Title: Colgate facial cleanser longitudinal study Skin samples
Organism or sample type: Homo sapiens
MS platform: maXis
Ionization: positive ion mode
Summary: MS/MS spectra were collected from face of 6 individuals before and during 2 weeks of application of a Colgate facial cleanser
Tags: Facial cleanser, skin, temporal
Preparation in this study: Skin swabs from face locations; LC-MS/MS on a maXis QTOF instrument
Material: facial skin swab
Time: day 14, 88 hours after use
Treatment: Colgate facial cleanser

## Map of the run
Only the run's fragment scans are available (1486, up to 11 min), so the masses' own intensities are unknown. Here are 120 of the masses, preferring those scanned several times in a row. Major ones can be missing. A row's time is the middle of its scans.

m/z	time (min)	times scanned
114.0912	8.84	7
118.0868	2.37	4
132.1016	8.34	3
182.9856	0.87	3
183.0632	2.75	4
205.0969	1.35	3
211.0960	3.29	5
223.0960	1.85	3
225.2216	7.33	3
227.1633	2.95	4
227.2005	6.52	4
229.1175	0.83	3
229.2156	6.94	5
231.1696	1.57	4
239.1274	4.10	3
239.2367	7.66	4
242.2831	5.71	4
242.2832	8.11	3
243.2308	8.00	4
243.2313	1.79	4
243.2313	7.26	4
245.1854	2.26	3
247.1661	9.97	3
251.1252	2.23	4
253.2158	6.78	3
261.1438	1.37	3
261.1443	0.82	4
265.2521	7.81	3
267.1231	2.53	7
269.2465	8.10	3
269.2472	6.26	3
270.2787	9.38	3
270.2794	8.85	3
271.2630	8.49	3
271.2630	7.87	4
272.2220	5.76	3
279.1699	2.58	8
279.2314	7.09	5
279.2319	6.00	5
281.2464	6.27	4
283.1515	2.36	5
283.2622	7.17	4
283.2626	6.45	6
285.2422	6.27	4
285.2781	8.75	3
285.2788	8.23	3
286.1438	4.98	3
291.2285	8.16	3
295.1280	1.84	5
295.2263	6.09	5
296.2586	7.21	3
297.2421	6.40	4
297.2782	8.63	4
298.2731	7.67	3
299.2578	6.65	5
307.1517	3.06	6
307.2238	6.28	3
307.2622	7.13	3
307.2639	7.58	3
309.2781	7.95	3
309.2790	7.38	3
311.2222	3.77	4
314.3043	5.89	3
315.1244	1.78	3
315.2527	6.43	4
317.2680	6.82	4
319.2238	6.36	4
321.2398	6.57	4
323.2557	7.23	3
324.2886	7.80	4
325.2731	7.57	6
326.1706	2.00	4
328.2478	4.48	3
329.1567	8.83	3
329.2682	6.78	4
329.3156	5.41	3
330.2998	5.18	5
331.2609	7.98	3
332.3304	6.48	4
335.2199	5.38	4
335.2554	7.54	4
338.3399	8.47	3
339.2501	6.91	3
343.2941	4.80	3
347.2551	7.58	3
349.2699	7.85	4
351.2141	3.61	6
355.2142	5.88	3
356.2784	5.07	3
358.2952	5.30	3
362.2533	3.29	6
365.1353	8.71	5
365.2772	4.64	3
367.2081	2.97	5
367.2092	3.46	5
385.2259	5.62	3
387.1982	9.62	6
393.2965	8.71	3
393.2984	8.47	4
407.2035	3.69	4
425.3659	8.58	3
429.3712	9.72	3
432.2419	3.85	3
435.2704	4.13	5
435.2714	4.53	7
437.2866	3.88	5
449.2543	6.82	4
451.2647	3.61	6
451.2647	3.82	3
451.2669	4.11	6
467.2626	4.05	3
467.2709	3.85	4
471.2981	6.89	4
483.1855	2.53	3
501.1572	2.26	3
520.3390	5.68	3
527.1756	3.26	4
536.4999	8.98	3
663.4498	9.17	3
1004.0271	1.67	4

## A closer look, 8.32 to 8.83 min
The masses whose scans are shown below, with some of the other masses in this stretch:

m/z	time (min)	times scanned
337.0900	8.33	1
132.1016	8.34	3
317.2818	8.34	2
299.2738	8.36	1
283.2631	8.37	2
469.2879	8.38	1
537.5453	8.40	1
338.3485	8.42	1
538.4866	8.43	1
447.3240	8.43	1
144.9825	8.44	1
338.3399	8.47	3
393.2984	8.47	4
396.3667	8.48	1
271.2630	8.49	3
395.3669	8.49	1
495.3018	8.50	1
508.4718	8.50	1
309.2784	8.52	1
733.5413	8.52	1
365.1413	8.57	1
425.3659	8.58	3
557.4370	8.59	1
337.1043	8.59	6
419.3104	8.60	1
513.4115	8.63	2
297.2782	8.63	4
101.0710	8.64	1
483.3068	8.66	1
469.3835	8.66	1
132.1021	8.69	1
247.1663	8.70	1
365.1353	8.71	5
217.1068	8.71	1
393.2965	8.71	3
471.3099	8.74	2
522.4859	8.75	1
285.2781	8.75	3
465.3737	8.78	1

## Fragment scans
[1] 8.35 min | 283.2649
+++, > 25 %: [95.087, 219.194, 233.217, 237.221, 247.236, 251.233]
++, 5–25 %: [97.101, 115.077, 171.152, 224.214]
By mass alone: 97.101 C7H13+.

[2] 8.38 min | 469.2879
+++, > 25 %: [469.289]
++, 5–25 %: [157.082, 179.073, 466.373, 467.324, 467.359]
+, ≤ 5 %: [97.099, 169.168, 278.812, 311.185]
Ion formula probably C27H42NaO5+. This ion alone may not settle the call.

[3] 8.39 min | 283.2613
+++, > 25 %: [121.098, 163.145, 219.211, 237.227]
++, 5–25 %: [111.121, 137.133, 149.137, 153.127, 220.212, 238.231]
By mass alone: 137.133 C10H17+.

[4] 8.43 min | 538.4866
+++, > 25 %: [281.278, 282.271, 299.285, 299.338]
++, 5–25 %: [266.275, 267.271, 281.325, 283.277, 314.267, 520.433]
Ion formula probably C33H64NO4+. A better scan would help confirm this.

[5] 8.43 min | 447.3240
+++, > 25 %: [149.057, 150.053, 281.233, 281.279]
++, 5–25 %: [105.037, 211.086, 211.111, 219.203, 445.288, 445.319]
No confident match or formula.

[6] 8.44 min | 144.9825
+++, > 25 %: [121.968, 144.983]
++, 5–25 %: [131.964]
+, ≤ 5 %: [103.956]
Ion formula probably C5H2N2NaS+. A better scan would help confirm this.

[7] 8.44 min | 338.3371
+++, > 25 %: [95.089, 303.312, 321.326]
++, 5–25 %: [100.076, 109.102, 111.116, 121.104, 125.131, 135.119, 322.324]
By mass alone: 125.131 C9H17+, 111.116 C8H15+.

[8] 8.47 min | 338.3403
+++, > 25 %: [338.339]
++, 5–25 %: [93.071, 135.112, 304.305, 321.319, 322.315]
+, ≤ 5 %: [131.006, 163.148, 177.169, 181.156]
Ion formula C22H44NO+; adduct and structure open. A better scan would help confirm this.

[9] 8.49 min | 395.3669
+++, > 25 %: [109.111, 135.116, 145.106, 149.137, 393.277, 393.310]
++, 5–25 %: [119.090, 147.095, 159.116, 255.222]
By mass alone: 159.116 C12H15+.

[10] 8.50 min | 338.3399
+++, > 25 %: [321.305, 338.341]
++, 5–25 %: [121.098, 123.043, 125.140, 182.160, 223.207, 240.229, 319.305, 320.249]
Ion formula C22H44NO+; adduct and structure open. A better scan would help confirm this.

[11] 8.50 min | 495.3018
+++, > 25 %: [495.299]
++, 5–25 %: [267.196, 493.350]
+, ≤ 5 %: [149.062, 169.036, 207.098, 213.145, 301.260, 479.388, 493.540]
Ion formula probably C29H45NaO3P+. This ion alone may not settle the call.

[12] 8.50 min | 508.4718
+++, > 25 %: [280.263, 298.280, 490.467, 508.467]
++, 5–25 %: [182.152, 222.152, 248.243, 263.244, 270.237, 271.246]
Likely the lipid Cer 32:2;O2 (C32H61NO3, [M+H]+).

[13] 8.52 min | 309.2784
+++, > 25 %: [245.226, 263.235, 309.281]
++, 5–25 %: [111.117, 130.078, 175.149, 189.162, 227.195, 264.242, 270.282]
Likely the lipid FA 18:2 ethyl ester (C20H36O2, [M+H]+). Estimated probability 0.75.
Fragment ions: m/z 111.117 C8H15+; m/z 245.226 C18H29+; m/z 263.235 C18H31O+ (C2H6O lost); m/z 309.281 C20H37O2+ precursor

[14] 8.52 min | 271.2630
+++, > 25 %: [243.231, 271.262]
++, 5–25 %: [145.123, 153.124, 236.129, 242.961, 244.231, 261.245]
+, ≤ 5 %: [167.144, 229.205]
C17H35O2+; most likely C17H34O2 as [M+H]+. No structure assigned. Estimated probability 0.92. Likely class: Fatty Acyls.
Fragment ions: m/z 145.123 C8H17O2+; m/z 243.231 C15H31O2+ (C2H4 lost); m/z 271.262 C17H35O2+ precursor

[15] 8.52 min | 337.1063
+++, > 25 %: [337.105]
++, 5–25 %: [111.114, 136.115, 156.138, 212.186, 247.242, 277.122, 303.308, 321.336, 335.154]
Ion formula probably C18H18NaO5+. A better scan would help confirm this.

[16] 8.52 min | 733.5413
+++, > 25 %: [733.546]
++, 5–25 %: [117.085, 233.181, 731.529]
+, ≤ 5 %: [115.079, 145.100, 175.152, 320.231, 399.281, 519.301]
Ion formula probably C38H78NaO11+. This ion alone may not settle the call.

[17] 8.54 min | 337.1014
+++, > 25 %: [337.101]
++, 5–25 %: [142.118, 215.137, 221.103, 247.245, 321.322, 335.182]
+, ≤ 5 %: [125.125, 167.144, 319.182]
Ion formula probably C18H18NaO5+. A better scan would help confirm this.

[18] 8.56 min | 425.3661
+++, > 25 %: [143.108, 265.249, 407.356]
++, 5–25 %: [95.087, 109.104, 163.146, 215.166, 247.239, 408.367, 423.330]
Neutral losses: H2O to 407.356. By mass alone: 143.108 C8H15O2+.

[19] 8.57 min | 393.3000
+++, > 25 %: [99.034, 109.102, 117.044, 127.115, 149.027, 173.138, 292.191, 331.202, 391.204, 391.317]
Ion formula probably C24H41O4+. A better scan would help confirm this.

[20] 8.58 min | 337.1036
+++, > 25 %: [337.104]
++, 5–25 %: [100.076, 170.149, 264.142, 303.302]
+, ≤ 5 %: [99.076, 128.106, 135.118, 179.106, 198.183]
Ion formula probably C18H18NaO5+. A better scan would help confirm this.

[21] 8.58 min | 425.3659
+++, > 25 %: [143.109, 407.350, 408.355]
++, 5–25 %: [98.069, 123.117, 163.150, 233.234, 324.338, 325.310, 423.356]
By mass alone: 123.117 C9H15+.

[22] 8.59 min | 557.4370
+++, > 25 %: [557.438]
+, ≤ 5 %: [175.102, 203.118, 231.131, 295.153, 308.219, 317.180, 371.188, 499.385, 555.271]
Ion formula C30H62NaO7+; adduct and structure open. This ion alone may not settle the call.

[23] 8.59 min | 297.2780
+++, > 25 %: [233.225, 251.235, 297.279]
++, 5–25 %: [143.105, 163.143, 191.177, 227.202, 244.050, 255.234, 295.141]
C19H37O2+; most likely C19H36O2 as [M+H]+. No structure assigned.

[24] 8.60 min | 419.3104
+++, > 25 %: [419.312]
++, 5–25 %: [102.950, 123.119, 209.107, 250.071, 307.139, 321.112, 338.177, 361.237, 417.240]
Ion formula probably C24H44NaO4+. This ion alone may not settle the call.

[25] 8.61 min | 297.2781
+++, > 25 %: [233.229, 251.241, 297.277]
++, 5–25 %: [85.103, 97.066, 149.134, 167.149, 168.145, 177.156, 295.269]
Ion formula probably C19H37O2+. Much of the strong signal is not assigned to this ion.

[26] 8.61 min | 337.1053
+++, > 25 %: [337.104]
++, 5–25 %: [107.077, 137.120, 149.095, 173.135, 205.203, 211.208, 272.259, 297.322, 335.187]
Ion formula probably C18H18NaO5+. A better scan would help confirm this.

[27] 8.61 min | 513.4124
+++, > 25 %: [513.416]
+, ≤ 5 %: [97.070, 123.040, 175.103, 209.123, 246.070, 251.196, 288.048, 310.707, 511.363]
Ion formula probably C28H58NaO6+. This ion alone may not settle the call.

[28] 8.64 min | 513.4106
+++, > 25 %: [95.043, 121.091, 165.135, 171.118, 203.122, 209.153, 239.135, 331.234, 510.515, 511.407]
Ion formula probably C28H58NaO6+. This ion alone may not settle the call.

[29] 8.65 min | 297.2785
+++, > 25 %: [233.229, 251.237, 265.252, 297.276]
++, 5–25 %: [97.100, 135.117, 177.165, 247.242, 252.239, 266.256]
Ion formula C19H37O2+; adduct and structure open. Estimated probability 0.94.
Fragment ions: m/z 97.100 C7H13+; m/z 135.117 C10H15+; m/z 247.242 C18H31+; m/z 251.237 C17H31O+ (C2H6O lost); m/z 265.252 C18H33O+ (CH4O lost); m/z 297.276 C19H37O2+ precursor

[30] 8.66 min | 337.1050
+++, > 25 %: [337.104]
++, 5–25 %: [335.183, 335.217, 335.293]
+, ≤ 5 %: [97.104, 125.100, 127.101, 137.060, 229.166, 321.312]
Ion formula probably C18H18NaO5+. A better scan would help confirm this.

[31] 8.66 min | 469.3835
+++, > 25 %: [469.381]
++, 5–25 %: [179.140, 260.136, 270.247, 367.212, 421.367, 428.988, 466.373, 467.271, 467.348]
Ion formula probably C26H54NaO5+. This ion alone may not settle the call.

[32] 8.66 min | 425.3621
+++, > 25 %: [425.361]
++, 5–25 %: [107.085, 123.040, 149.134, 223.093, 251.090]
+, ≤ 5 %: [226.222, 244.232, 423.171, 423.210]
Ion formula probably C26H49O4+. A better scan would help confirm this.

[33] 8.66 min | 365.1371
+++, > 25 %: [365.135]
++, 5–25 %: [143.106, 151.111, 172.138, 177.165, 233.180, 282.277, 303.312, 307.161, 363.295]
Ion formula probably C20H22NaO5+. This ion alone may not settle the call.

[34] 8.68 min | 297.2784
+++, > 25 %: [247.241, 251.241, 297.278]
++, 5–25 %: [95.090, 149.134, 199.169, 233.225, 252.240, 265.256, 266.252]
C19H37O2+; most likely C19H36O2 as [M+H]+. No structure assigned.

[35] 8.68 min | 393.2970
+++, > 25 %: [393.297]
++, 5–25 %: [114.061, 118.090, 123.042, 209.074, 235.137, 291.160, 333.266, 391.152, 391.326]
Ion formula probably C22H42NaO4+. This ion alone may not settle the call.

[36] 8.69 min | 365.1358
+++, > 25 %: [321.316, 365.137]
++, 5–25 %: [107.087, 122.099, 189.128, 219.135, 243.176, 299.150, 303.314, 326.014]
Ion formula probably C20H22NaO5+. This ion alone may not settle the call.

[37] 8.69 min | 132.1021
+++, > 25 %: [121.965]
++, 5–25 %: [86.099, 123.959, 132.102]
Ion formula C6H14NO2+; adduct and structure open. A better scan would help confirm this. Much of the strong signal is not assigned to this ion.

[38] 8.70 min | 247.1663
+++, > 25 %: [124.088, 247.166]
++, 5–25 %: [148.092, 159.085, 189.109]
Ion formula C12H19N6+; adduct and structure open. A better scan would help confirm this. Estimated probability 0.97.
Fragment ions: m/z 124.088 C6H10N3+; m/z 247.166 C12H19N6+ precursor

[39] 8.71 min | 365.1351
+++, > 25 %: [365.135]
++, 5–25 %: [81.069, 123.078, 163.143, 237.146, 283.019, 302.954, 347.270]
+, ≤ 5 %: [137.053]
Ion formula probably C20H22NaO5+.

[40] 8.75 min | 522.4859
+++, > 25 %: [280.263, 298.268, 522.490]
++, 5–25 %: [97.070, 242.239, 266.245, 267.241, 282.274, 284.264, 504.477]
Ion formula probably C33H64NO3+.

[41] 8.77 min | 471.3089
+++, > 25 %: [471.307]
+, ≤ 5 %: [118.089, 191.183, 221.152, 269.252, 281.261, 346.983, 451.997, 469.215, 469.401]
Ion formula C27H44NaO5+; adduct and structure open. This ion alone may not settle the call.

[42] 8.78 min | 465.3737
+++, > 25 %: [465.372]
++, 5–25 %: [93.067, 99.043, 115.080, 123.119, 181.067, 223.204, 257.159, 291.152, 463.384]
Ion formula probably C30H50NaO2+. This ion alone may not settle the call.

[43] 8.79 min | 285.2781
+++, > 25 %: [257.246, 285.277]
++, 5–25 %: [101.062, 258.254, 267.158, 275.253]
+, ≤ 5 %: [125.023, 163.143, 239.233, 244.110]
[M+H]+ of C18H36O2: ethyl hexadecanoate, CCCCCCCCCCCCCCCC(=O)OCC, or an isomer much like it. Estimated probability 0.93. Likely class: Fatty Acyls. A better scan would help confirm this.
Ranked candidates for C18H36O2 [M+H]+: ethyl hexadecanoate, CCCCCCCCCCCCCCCC(=O)OCC: 39%; other: 61%
Fragment ions: m/z 257.246 C16H33O2+ (C2H4 lost); m/z 285.277 C18H37O2+ precursor

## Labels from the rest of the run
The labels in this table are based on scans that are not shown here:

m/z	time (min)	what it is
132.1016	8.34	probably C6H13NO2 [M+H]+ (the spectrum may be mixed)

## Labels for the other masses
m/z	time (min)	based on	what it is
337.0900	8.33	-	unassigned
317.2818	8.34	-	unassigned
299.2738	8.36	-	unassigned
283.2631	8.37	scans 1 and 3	unassigned
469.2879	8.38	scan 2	tentatively C27H42NaO5+
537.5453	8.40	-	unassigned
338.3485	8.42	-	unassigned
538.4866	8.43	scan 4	tentatively C33H64NO4+
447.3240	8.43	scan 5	unassigned
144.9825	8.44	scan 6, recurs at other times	tentatively C5H2N2NaS+ (perhaps background, or a peak's tail)
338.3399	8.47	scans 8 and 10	probably C22H44NO+
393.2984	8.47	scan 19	tentatively C24H41O4+
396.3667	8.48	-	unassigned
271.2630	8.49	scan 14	probably C17H34O2 [M+H]+
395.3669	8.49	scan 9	unassigned
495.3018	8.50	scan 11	tentatively C29H45NaO3P+
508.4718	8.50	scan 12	likely Cer 32:2;O2, C32H61NO3 [M+H]+
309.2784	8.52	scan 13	likely FA 18:2 ethyl ester, C20H36O2 [M+H]+
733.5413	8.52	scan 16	tentatively C38H78NaO11+
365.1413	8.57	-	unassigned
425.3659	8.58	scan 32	tentatively C26H49O4+
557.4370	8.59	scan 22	probably C30H62NaO7+
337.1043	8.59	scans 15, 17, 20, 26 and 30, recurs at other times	tentatively C18H18NaO5+ (perhaps background, or a peak's tail)
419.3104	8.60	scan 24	tentatively C24H44NaO4+
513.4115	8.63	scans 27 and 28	tentatively C28H58NaO6+
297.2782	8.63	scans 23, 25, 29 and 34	probably C19H36O2 [M+H]+
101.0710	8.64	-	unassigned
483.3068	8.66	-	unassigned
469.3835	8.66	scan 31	tentatively C26H54NaO5+
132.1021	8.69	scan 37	probably C6H14NO2+ (the spectrum may be mixed)
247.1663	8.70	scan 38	probably C12H19N6+
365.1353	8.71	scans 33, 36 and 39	tentatively C20H22NaO5+
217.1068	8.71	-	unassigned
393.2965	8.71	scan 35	tentatively C22H42NaO4+
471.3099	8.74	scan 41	probably C27H44NaO5+
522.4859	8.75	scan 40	tentatively C33H64NO3+
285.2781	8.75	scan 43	likely ethyl hexadecanoate or an isomer, C18H36O2 [M+H]+
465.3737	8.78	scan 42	tentatively C30H50NaO2+